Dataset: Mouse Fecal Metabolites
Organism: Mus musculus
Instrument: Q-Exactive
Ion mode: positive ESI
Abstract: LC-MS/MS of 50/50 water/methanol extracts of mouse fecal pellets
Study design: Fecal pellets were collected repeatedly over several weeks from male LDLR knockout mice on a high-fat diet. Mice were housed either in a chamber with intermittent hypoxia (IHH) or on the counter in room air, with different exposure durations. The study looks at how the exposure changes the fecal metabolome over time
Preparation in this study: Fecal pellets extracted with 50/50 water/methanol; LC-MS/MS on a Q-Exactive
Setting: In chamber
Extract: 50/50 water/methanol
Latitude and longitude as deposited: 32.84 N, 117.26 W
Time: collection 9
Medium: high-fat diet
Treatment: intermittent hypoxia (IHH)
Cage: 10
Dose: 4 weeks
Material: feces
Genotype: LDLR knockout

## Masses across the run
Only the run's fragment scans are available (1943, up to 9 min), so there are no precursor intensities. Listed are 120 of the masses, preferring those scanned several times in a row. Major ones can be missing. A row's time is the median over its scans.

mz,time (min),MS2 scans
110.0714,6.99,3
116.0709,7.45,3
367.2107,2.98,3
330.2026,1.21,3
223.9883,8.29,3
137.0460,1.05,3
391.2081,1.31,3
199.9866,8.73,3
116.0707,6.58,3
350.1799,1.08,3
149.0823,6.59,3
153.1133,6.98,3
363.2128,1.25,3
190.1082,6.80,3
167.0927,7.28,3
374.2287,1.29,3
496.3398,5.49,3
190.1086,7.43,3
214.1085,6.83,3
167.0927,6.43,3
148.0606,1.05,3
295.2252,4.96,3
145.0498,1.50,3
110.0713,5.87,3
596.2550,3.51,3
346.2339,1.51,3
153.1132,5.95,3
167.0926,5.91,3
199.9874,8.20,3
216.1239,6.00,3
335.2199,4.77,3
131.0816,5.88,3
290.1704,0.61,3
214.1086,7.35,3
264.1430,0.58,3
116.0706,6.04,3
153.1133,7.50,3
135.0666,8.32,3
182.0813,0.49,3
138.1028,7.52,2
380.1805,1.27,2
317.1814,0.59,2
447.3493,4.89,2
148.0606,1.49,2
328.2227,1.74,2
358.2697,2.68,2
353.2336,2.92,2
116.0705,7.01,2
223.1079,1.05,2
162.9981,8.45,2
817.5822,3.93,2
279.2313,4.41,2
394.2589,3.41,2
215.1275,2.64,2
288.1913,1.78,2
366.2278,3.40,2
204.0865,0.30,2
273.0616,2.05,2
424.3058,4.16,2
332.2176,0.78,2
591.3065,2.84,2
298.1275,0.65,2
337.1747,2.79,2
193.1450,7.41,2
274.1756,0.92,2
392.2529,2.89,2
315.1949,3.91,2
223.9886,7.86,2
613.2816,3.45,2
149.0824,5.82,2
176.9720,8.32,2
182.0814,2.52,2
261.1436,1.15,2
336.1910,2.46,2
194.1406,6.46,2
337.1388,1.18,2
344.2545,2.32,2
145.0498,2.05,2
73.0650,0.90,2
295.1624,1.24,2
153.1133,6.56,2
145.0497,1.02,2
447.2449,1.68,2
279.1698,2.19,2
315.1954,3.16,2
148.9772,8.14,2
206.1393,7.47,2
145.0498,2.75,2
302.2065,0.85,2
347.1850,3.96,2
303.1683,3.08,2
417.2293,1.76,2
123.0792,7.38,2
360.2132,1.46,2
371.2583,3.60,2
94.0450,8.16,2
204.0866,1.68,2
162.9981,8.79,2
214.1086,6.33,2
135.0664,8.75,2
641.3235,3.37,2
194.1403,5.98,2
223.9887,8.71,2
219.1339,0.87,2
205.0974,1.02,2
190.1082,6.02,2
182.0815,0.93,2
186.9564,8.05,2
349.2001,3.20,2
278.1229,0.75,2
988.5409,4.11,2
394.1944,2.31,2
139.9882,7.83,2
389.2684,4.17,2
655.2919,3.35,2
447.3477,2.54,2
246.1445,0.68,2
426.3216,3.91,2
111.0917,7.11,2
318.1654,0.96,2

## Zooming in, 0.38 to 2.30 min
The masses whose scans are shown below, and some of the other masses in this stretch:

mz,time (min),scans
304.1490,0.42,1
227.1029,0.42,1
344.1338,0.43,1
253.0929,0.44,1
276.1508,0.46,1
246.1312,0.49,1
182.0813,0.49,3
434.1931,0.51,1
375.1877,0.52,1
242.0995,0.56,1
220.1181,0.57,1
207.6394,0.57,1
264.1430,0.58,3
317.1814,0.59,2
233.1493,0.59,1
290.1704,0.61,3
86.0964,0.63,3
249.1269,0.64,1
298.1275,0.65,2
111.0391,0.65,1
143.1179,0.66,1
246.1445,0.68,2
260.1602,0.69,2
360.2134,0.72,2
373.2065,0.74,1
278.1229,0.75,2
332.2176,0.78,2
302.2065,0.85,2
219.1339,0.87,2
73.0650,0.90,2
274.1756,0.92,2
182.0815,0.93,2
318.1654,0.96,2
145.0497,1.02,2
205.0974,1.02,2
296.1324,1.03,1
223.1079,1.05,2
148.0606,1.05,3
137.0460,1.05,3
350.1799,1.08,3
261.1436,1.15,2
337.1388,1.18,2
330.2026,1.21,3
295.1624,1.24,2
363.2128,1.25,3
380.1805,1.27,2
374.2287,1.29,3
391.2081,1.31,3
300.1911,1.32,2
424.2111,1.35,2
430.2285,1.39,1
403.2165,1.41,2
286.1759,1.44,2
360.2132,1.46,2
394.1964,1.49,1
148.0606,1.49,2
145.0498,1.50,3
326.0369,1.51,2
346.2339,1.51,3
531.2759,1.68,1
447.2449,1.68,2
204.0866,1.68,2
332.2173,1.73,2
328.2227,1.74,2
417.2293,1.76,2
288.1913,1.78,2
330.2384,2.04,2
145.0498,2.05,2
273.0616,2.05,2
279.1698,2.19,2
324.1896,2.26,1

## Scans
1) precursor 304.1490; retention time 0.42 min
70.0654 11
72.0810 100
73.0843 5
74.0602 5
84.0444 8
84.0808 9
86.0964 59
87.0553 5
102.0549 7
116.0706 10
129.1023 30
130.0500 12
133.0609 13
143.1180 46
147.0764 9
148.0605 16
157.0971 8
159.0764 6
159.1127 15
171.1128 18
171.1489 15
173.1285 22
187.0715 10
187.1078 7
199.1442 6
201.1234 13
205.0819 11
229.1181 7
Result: [M+H]+ of C12H21N3O6; a weak lead is Val-Gly-Glu, CC(C)C(N)C(=O)NCC(=O)NC(CCC(=O)O)C(=O)O or something close to it. (p = 0.52).
Structure candidates for C12H21N3O6 [M+H]+, most likely first:
- 43% Val-Gly-Glu, CC(C)C(N)C(=O)NCC(=O)NC(CCC(=O)O)C(=O)O
- 3% Gly-Val-Glu, CC(C)C(NC(=O)CN)C(=O)NC(CCC(=O)O)C(=O)O
- 54% other
Peak formulas, by exact mass:
- 70.0654 C4H8N+
- 72.0810 C4H10N+
- 74.0602 C3H8NO+
- 84.0444 C4H6NO+
- 84.0808 C5H10N+
- 86.0964 C5H12N+
- 87.0553 C3H7N2O+
- 102.0549 C4H8NO2+
- 116.0706 C5H10NO2+
- 129.1023 C6H13N2O+
- 130.0500 C5H8NO3+
- 133.0609 C4H9N2O3+
- 143.1180 C7H15N2O+
- 147.0764 C5H11N2O3+
- 148.0605 C5H10NO4+
- 157.0971 C7H13N2O2+
- 159.0764 C6H11N2O3+
- 159.1127 C7H15N2O2+
- 171.1128 C8H15N2O2+
- 171.1489 C9H19N2O+
- 173.1285 C8H17N2O2+
- 187.0715 C7H11N2O4+
- 187.1078 C8H15N2O3+
- 199.1442 C10H19N2O2+
- 201.1234 C9H17N2O3+
- 205.0819 C7H13N2O5+
- 229.1181 C10H17N2O4+

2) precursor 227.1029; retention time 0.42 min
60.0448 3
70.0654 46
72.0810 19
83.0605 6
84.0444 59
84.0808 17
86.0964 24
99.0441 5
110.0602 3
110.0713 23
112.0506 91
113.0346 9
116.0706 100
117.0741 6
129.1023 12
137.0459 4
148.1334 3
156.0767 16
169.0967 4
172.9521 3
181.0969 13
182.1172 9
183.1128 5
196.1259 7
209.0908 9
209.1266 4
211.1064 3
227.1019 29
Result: C10H15N2O4+; most likely C10H14N2O4 as [M+H]+. No structure assigned. (p = 0.82). Class: Carboxylic acids and derivatives.
Peak formulas, by exact mass:
- 70.0654 C4H8N+
- 72.0810 C4H10N+
- 83.0605 C4H7N2+
- 84.0444 C4H6NO+
- 84.0808 C5H10N+
- 86.0964 C5H12N+
- 99.0441 C5H7O2+
- 113.0346 C4H5N2O2+
- 116.0706 C5H10NO2+
- 129.1023 C6H13N2O+
- 169.0967 C8H13N2O2+
- 181.0969 C9H13N2O2+
- 183.1128 C9H15N2O2+
- 209.0908 C10H13N2O3+
- 227.1019 C10H15N2O4+ (precursor)

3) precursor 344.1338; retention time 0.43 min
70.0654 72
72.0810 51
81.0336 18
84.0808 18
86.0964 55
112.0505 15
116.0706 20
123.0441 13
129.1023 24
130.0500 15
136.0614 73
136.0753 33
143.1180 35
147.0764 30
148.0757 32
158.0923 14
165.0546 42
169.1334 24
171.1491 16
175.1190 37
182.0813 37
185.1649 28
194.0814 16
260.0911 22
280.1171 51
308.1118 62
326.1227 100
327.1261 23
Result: Likely N-Fructosyl tyrosine, O=C(O)C(Cc1ccc(O)cc1)NCC1(O)OC(CO)C(O)C1O or a close isomer (C15H21NO8, [M+H]+). (p = 0.85). Class: Carboxylic acids and derivatives.
Structure candidates for C15H21NO8 [M+H]+, most likely first:
- 26% N-Fructosyl tyrosine, O=C(O)C(Cc1ccc(O)cc1)NCC1(O)OC(CO)C(O)C1O
- 15% N-(1-deoxy-fructopyranos-1-yl)-tyrosine betaine, O=C(O)C(Cc1ccc(O)cc1)NCC1(O)OCC(O)C(O)C1O
- 3% O=C(O)C(Cc1ccc(O)cc1)NCC(=O)C(O)C(O)C(O)CO
- 56% other
Peak formulas, by exact mass:
- 70.0654 C4H8N+
- 72.0810 C4H10N+
- 81.0336 C5H5O+
- 84.0808 C5H10N+
- 86.0964 C5H12N+
- 116.0706 C5H10NO2+
- 123.0441 C7H7O2+
- 130.0500 C5H8NO3+
- 136.0614 C4H10NO4+
- 136.0753 C8H10NO+
- 148.0757 C9H10NO+
- 165.0546 C9H9O3+
- 182.0813 C9H12NO3+
- 194.0814 C10H12NO3+
- 260.0911 C14H14NO4+
- 280.1171 C14H18NO5+
- 308.1118 C15H18NO6+
- 326.1227 C15H20NO7+

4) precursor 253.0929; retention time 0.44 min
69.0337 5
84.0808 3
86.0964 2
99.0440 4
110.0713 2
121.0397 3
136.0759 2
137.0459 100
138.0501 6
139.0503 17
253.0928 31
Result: [M+H]+ of C10H12N4O4; a weak lead is Deoxyinosine, O=c1[nH]cnc2c1ncn2C1CC(O)C(CO)O1 or something close to it. (p = 0.51).
Structure candidates for C10H12N4O4 [M+H]+, most likely first:
- 17% Deoxyinosine, O=c1[nH]cnc2c1ncn2C1CC(O)C(CO)O1
- 3% O=c1[nH]cnc2c1ncn2C1COC(CO)C1O
- 80% other
Peak formulas, by exact mass:
- 69.0337 C4H5O+
- 137.0459 C5H5N4O+
- 253.0928 C10H13N4O4+ (precursor)

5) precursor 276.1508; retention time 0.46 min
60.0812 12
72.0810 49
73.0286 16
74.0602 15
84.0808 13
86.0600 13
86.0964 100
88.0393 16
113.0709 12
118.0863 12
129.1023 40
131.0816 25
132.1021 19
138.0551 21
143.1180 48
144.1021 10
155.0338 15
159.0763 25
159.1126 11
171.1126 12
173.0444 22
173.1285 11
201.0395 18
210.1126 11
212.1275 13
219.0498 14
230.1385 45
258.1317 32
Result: Fragments with one fitting formula: 113.0709 C5H9N2O+, 86.0964 C5H12N+, 84.0808 C5H10N+, 74.0602 C3H8NO+, 73.0286 C3H5O2+, 72.0810 C4H10N+, 60.0812 C3H10N+.

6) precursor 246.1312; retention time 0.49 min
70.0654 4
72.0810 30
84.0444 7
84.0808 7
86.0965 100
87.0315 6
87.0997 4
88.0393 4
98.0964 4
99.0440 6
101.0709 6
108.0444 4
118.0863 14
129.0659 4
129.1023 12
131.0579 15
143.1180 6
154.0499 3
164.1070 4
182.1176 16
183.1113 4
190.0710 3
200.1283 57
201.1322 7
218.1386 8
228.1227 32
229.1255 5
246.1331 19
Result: C11H20NO5+; most likely C11H19NO5 as [M+H]+. No structure assigned. (p = 0.86). Class: Carboxylic acids and derivatives.
Peak formulas, by exact mass:
- 70.0654 C4H8N+
- 72.0810 C4H10N+
- 84.0444 C4H6NO+
- 84.0808 C5H10N+
- 86.0965 C5H12N+
- 88.0393 C3H6NO2+
- 99.0440 C5H7O2+
- 118.0863 C5H12NO2+
- 182.1176 C10H16NO2+
- 200.1283 C10H18NO3+
- 218.1386 C10H20NO4+
- 228.1227 C11H18NO4+
- 246.1331 C11H20NO5+ (precursor)

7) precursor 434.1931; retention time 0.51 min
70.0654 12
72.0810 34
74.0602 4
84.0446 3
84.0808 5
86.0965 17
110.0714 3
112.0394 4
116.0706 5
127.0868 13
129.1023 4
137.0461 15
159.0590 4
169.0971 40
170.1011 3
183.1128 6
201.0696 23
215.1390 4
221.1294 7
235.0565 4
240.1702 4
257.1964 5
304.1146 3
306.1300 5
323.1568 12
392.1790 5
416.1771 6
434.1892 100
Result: Fragments with one fitting formula: 116.0706 C5H10NO2+, 112.0394 C5H6NO2+, 86.0965 C5H12N+, 84.0808 C5H10N+, 84.0446 C4H6NO+, 74.0602 C3H8NO+, 72.0810 C4H10N+, 70.0654 C4H8N+.

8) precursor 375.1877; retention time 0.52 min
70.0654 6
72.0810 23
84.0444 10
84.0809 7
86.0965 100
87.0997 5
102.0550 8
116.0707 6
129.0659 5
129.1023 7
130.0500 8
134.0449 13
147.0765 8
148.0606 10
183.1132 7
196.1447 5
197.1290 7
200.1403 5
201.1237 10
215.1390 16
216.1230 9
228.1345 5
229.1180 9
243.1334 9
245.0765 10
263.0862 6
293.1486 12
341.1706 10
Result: [M+H]+ of C15H26N4O7; a weak lead is Leu-Asp-Gln, CC(C)CC(N)C(=O)NC(CC(=O)O)C(=O)NC(CCC(N)=O)C(=O)O or something close to it. (p = 0.52).
Peak formulas, by exact mass:
- 70.0654 C4H8N+
- 72.0810 C4H10N+
- 84.0444 C4H6NO+
- 84.0809 C5H10N+
- 86.0965 C5H12N+
- 102.0550 C4H8NO2+
- 116.0707 C5H10NO2+
- 129.0659 C5H9N2O2+
- 129.1023 C6H13N2O+
- 130.0500 C5H8NO3+
- 134.0449 C4H8NO4+
- 147.0765 C5H11N2O3+
- 148.0606 C5H10NO4+
- 183.1132 C9H15N2O2+
- 196.1447 C10H18N3O+
- 197.1290 C10H17N2O2+
- 200.1403 C9H18N3O2+
- 201.1237 C9H17N2O3+
- 215.1390 C10H19N2O3+
- 216.1230 C10H18NO4+
- 228.1345 C10H18N3O3+
- 229.1180 C10H17N2O4+
- 243.1334 C11H19N2O4+
- 245.0765 C9H13N2O6+
- 263.0862 C9H15N2O7+

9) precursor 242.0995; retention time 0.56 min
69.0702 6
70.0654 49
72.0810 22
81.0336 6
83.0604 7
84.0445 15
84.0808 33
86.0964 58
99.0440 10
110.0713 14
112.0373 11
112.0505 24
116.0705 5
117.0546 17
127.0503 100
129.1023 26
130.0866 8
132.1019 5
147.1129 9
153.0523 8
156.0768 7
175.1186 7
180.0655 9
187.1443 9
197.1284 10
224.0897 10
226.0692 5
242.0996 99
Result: Ion formula C9H17NNaO5+; adduct and structure open. (p = 0.90).
Peak formulas, by exact mass:
- 69.0702 C5H9+
- 70.0654 C4H8N+
- 72.0810 C4H10N+
- 81.0336 C5H5O+
- 84.0445 C4H6NO+
- 84.0808 C5H10N+
- 86.0964 C5H12N+
- 99.0440 C5H7O2+
- 112.0373 C3H7NNaO2+
- 116.0705 C5H10NO2+
- 117.0546 C5H9O3+
- 130.0866 C6H12NO2+
- 132.1019 C6H14NO2+
- 153.0523 C6H10NaO3+
- 224.0897 C9H15NNaO4+
- 226.0692 C8H13NNaO5+
- 242.0996 C9H17NNaO5+ (precursor)

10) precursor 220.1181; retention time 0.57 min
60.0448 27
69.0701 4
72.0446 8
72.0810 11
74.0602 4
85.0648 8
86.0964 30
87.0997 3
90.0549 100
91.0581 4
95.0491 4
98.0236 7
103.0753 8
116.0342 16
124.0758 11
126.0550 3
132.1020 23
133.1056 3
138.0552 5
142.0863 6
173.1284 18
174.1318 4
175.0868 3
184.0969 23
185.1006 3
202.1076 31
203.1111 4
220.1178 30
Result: Formula C9H17NO5, ion [M+H]+. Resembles pantothenic acid (CC(C)(CO)C(O)C(=O)NCCC(=O)O) but not peak for peak; possibly an isomer. Compound class: Organic oxygen compounds > Organooxygen compounds.
Peak formulas, by exact mass:
- 69.0701 C5H9+
- 72.0446 C3H6NO+
- 85.0648 C5H9O+
- 86.0964 C5H12N+
- 90.0549 C3H8NO2+
- 95.0491 C6H7O+
- 98.0236 C4H4NO2+
- 103.0753 C5H11O2+
- 116.0342 C4H6NO3+
- 124.0758 C7H10NO+
- 142.0863 C7H12NO2+
- 184.0969 C9H14NO3+
- 202.1076 C9H16NO4+
- 220.1178 C9H18NO5+ (precursor)

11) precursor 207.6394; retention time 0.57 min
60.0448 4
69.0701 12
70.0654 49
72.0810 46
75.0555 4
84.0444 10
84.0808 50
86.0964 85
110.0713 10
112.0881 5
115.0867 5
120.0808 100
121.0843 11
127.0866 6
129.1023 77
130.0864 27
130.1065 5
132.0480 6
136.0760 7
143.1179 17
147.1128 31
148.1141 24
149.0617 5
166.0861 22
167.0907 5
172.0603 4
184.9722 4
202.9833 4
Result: Unknown.

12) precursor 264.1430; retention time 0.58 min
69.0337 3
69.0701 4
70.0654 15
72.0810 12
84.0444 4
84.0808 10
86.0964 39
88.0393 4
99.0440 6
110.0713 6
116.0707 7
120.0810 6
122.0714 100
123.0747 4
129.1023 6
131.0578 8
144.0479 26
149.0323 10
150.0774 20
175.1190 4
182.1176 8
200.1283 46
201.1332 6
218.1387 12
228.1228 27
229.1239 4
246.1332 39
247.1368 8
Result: Best ion formula, uncertain: C11H22NO6+. (p = 0.89).
Peak formulas, by exact mass:
- 70.0654 C4H8N+
- 72.0810 C4H10N+
- 84.0808 C5H10N+
- 86.0964 C5H12N+
- 99.0440 C5H7O2+
- 116.0707 C5H10NO2+
- 120.0810 C8H10N+
- 182.1176 C10H16NO2+
- 200.1283 C10H18NO3+
- 218.1387 C10H20NO4+
- 228.1228 C11H18NO4+
- 246.1332 C11H20NO5+

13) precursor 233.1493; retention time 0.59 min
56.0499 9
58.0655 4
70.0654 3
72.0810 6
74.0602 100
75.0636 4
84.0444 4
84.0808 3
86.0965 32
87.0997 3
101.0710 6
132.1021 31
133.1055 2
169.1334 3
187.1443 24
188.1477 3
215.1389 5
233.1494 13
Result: C10H21N2O4+; most likely C10H20N2O4 as [M+H]+. No structure assigned. (p = 0.98). Class: Carboxylic acids and derivatives.
Peak formulas, by exact mass:
- 56.0499 C3H6N+
- 72.0810 C4H10N+
- 74.0602 C3H8NO+
- 86.0965 C5H12N+
- 101.0710 C4H9N2O+
- 132.1021 C6H14NO2+
- 187.1443 C9H19N2O2+
- 215.1389 C10H19N2O3+
- 233.1494 C10H21N2O4+ (precursor)

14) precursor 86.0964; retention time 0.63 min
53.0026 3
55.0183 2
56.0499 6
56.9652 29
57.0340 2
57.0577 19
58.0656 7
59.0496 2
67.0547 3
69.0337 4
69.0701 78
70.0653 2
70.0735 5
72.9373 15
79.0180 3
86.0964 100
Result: C5H12N+; most likely C5H11N as [M+H]+. No structure assigned. (p = 0.75).
Structure candidates for C5H11N [M+H]+, most likely first:
- 8% Piperidine, C1CCNCC1
- 7% pentan-2-imine, CCCC(C)=N
- 85% other
Peak formulas, by exact mass:
- 56.0499 C3H6N+
- 58.0656 C3H8N+
- 69.0701 C5H9+
- 86.0964 C5H12N+ (precursor)

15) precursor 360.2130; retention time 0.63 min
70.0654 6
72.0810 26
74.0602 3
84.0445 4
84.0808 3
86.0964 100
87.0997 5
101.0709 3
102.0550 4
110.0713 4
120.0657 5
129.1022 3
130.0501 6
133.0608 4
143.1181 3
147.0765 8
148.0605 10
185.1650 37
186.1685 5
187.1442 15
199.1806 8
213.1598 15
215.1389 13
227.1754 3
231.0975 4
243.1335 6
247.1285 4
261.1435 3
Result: [M+H]+ of C16H29N3O6; a weak lead is Leu-Val-Glu, CC(C)CC(N)C(=O)NC(C(=O)NC(CCC(=O)O)C(=O)O)C(C)C or something close to it. (p = 0.50). Class: Polypeptides.
Structure candidates for C16H29N3O6 [M+H]+, most likely first:
- 8% Leu-Val-Glu, CC(C)CC(N)C(=O)NC(C(=O)NC(CCC(=O)O)C(=O)O)C(C)C
- 6% Val-Leu-Glu, CC(C)CC(NC(=O)C(N)C(C)C)C(=O)NC(CCC(=O)O)C(=O)O
- 86% other
Peak formulas, by exact mass:
- 70.0654 C4H8N+
- 72.0810 C4H10N+
- 86.0964 C5H12N+
- 102.0550 C4H8NO2+
- 110.0713 C5H8N3+
- 120.0657 C4H10NO3+
- 130.0501 C5H8NO3+
- 147.0765 C5H11N2O3+
- 148.0605 C5H10NO4+
- 185.1650 C10H21N2O+
- 187.1442 C9H19N2O2+
- 199.1806 C11H23N2O+
- 213.1598 C11H21N2O2+
- 215.1389 C10H19N2O3+
- 231.0975 C9H15N2O5+
- 243.1335 C11H19N2O4+

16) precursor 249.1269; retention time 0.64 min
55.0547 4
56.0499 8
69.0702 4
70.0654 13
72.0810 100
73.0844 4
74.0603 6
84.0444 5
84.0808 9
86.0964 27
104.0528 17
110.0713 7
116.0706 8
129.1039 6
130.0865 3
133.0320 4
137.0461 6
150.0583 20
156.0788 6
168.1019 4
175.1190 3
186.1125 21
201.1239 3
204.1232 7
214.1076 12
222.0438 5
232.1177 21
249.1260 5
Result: C10H21N2O3S+; most likely C10H20N2O3S as [M+H]+. No structure assigned. (p = 0.99). Class: Carboxylic acids and derivatives.
Peak formulas, by exact mass:
- 55.0547 C4H7+
- 56.0499 C3H6N+
- 69.0702 C5H9+
- 70.0654 C4H8N+
- 72.0810 C4H10N+
- 74.0603 C3H8NO+
- 84.0444 C4H6NO+
- 84.0808 C5H10N+
- 86.0964 C5H12N+
- 104.0528 C4H10NS+
- 116.0706 C5H10NO2+
- 133.0320 C5H9O2S+
- 150.0583 C5H12NO2S+
- 168.1019 C9H14NO2+
- 186.1125 C9H16NO3+
- 249.1260 C10H21N2O3S+ (precursor)

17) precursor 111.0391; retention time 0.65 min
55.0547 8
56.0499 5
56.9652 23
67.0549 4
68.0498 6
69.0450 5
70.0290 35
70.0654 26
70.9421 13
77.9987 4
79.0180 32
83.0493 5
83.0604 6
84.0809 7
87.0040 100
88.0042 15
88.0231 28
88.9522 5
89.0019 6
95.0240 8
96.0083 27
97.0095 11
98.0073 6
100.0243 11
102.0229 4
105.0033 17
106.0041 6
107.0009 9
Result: No annotation.

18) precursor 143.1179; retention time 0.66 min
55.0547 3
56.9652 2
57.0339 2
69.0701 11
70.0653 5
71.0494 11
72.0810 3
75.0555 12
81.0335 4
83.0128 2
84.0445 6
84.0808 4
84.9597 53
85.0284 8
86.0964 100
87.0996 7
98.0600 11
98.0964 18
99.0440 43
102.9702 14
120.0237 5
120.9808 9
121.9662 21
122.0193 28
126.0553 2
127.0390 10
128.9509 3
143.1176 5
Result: Best ion formula, uncertain: C7H15N2O+.

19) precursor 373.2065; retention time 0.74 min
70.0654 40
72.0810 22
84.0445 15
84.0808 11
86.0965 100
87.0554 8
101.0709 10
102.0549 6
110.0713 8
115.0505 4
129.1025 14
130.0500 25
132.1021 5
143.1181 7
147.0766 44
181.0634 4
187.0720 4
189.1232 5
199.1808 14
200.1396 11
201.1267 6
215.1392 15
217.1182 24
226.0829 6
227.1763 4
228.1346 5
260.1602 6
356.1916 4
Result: C16H29N4O6+; most likely C16H28N4O6 as [M+H]+. No structure assigned. (p = 0.90).
Peak formulas, by exact mass:
- 70.0654 C4H8N+
- 72.0810 C4H10N+
- 84.0445 C4H6NO+
- 84.0808 C5H10N+
- 86.0965 C5H12N+
- 87.0554 C3H7N2O+
- 101.0709 C4H9N2O+
- 102.0549 C4H8NO2+
- 110.0713 C5H8N3+
- 115.0505 C4H7N2O2+
- 129.1025 C6H13N2O+
- 130.0500 C5H8NO3+
- 132.1021 C6H14NO2+
- 143.1181 C7H15N2O+
- 147.0766 C5H11N2O3+
- 187.0720 C7H11N2O4+
- 189.1232 C8H17N2O3+
- 199.1808 C11H23N2O+
- 200.1396 C9H18N3O2+
- 201.1267 C14H17O+
- 215.1392 C10H19N2O3+
- 217.1182 C9H17N2O4+
- 226.0829 C9H12N3O4+
- 227.1763 C12H23N2O2+
- 228.1346 C10H18N3O3+
- 260.1602 C11H22N3O4+

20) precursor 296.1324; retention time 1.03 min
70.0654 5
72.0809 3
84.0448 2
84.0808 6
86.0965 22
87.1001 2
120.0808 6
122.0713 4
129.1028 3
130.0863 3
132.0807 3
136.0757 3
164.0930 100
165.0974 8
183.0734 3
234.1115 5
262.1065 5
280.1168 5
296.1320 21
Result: [M+H]+ of C12H17N5O4; a weak lead is N6,N6-Dimethyladenosine, CN(C)c1ncnc2c1ncn2C1OC(CO)C(O)C1O or something close to it. (p = 0.64). Class: Purine nucleosides.
Peak formulas, by exact mass:
- 70.0654 C4H8N+
- 84.0808 C5H10N+
- 86.0965 C5H12N+
- 120.0808 C8H10N+
- 164.0930 C7H10N5+
- 296.1320 C12H18N5O4+ (precursor)

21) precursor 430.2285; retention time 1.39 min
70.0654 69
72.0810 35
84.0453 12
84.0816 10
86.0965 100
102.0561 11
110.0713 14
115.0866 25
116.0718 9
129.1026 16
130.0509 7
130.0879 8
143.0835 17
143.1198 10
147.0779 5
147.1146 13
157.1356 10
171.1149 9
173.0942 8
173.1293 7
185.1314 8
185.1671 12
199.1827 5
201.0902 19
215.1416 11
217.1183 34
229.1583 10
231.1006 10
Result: Fragments with one fitting formula: 115.0866 C5H11N2O+, 102.0561 C4H8NO2+, 86.0965 C5H12N+, 84.0816 C5H10N+, 84.0453 C4H6NO+, 72.0810 C4H10N+, 70.0654 C4H8N+.

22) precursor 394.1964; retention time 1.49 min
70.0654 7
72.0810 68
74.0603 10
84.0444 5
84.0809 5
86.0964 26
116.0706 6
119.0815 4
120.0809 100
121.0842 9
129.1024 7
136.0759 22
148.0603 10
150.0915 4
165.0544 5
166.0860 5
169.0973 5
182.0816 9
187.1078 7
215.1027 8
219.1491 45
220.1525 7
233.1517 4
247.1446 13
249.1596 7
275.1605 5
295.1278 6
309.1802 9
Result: [M+H]+ of C19H27N3O6; a weak lead is Val-Phe-Glu, CC(C)C(N)C(=O)NC(Cc1ccccc1)C(=O)NC(CCC(=O)O)C(=O)O or something close to it. (p = 0.54).
Peak formulas, by exact mass:
- 70.0654 C4H8N+
- 72.0810 C4H10N+
- 74.0603 C3H8NO+
- 84.0444 C4H6NO+
- 84.0809 C5H10N+
- 86.0964 C5H12N+
- 116.0706 C5H10NO2+
- 119.0815 C4H11N2O2+
- 120.0809 C8H10N+
- 129.1024 C6H13N2O+
- 136.0759 C8H10NO+
- 148.0603 C5H10NO4+
- 150.0915 C9H12NO+
- 165.0544 C9H9O3+
- 166.0860 C9H12NO2+
- 169.0973 C8H13N2O2+
- 182.0816 C9H12NO3+
- 187.1078 C8H15N2O3+
- 215.1027 C9H15N2O4+
- 219.1491 C13H19N2O+
- 247.1446 C14H19N2O2+
- 249.1596 C14H21N2O2+
- 275.1605 C12H23N2O5+
- 295.1278 C14H19N2O5+
- 309.1802 C16H25N2O4+

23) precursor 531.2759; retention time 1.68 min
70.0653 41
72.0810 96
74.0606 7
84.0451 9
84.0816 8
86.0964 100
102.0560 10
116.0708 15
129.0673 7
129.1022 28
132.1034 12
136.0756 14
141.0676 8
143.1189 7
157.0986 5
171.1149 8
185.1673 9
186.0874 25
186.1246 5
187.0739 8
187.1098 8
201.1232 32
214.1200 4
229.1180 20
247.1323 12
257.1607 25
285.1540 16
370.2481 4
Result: Fragments with one fitting formula: 143.1189 C7H15N2O+, 116.0708 C5H10NO2+, 102.0560 C4H8NO2+, 86.0964 C5H12N+, 84.0816 C5H10N+, 84.0451 C4H6NO+, 74.0606 C3H8NO+, 72.0810 C4H10N+, 70.0653 C4H8N+.

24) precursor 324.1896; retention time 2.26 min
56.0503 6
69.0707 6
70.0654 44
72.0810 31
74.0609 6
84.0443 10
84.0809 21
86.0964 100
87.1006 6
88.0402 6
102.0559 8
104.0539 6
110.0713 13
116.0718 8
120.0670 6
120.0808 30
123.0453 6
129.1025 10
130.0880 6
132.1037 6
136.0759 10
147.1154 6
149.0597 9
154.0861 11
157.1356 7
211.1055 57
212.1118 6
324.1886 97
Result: C14H27N3NaO4+; most likely C14H27N3O4 as [M+Na]+. No structure assigned. (p = 0.78).
Peak formulas, by exact mass:
- 56.0503 C3H6N+
- 69.0707 C5H9+
- 70.0654 C4H8N+
- 72.0810 C4H10N+
- 74.0609 C3H8NO+
- 84.0443 C4H6NO+
- 84.0809 C5H10N+
- 86.0964 C5H12N+
- 88.0402 C3H6NO2+
- 102.0559 C4H8NO2+
- 110.0713 C5H8N3+
- 120.0808 C8H10N+
- 129.1025 C6H13N2O+
- 136.0759 C8H10NO+
- 149.0597 C9H9O2+
- 154.0861 C8H12NO2+
- 211.1055 C8H16N2NaO3+
- 324.1886 C14H27N3NaO4+ (precursor)

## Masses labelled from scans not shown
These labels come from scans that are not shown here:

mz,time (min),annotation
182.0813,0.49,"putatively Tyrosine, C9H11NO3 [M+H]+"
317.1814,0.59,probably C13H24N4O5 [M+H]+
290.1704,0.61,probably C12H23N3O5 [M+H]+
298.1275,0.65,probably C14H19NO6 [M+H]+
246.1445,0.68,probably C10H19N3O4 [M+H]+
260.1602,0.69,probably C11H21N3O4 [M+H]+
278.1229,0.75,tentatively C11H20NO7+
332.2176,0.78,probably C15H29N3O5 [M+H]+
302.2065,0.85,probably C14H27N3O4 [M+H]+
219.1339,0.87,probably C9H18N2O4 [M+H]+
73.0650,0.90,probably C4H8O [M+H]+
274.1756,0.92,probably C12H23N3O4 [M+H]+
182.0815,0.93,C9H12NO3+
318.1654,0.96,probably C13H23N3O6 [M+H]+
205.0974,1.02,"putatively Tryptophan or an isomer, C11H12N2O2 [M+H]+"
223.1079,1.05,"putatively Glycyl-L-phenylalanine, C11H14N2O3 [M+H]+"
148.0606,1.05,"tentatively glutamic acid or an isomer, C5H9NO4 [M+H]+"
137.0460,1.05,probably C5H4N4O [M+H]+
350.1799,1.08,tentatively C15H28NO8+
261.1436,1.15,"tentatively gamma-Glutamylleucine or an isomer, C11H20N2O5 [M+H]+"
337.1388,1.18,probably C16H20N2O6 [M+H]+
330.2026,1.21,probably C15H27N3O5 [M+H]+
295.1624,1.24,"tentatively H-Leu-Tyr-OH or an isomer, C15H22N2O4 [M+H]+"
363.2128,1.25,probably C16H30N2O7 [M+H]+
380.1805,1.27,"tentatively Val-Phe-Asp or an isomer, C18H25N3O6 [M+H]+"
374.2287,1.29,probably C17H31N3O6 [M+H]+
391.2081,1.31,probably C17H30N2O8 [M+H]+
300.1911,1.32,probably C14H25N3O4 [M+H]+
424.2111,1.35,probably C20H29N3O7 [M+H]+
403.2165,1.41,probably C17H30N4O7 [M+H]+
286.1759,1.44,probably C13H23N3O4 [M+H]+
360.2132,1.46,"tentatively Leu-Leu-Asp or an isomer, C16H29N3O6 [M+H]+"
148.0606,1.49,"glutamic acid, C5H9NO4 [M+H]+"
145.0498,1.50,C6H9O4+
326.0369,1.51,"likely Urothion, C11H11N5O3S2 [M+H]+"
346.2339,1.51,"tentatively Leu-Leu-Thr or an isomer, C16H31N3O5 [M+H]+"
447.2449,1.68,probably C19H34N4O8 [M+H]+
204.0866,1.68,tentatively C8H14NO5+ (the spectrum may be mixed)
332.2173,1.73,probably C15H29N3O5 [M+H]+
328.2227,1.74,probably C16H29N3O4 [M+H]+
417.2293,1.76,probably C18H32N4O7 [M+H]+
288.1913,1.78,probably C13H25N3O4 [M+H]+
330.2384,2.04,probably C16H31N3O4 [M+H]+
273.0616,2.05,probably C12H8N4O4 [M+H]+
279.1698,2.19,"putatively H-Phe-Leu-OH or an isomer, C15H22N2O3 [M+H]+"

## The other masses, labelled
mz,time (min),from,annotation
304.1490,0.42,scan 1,"tentatively Val-Gly-Glu or an isomer, C12H21N3O6 [M+H]+"
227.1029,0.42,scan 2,probably C10H14N2O4 [M+H]+
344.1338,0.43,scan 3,"likely N-Fructosyl tyrosine or an isomer, C15H21NO8 [M+H]+"
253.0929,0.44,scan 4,"tentatively Deoxyinosine or an isomer, C10H12N4O4 [M+H]+"
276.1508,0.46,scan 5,not assigned
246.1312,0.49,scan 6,probably C11H19NO5 [M+H]+
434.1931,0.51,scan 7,not assigned
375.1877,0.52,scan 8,"tentatively Leu-Asp-Gln or an isomer, C15H26N4O7 [M+H]+"
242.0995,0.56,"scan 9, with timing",probably [M+Na]+ of the molecule that gives 220.1181 (tentatively pantothenic acid or an isomer)
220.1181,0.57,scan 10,"tentatively pantothenic acid or an isomer, C9H17NO5 [M+H]+"
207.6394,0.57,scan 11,not assigned
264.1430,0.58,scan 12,tentatively C11H22NO6+
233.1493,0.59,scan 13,probably C10H20N2O4 [M+H]+
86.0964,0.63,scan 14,probably C5H11N [M+H]+
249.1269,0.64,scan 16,probably C10H20N2O3S [M+H]+
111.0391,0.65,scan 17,not assigned
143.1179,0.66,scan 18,tentatively C7H15N2O+
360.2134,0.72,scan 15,"tentatively Leu-Val-Glu or an isomer, C16H29N3O6 [M+H]+"
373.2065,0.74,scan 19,probably C16H28N4O6 [M+H]+
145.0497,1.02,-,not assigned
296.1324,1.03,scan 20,"tentatively N6,N6-Dimethyladenosine or an isomer, C12H17N5O4 [M+H]+"
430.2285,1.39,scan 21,not assigned
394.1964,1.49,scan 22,"tentatively Val-Phe-Glu or an isomer, C19H27N3O6 [M+H]+"
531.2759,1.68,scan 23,not assigned
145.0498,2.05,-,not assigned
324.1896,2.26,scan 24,probably C14H27N3O4 [M+Na]+

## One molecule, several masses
- At 0.57 min, 2 masses probably come from one molecule, tentatively pantothenic acid or an isomer (C9H17NO5): 220.1181 [M+H]+ and 242.0995 [M+Na]+.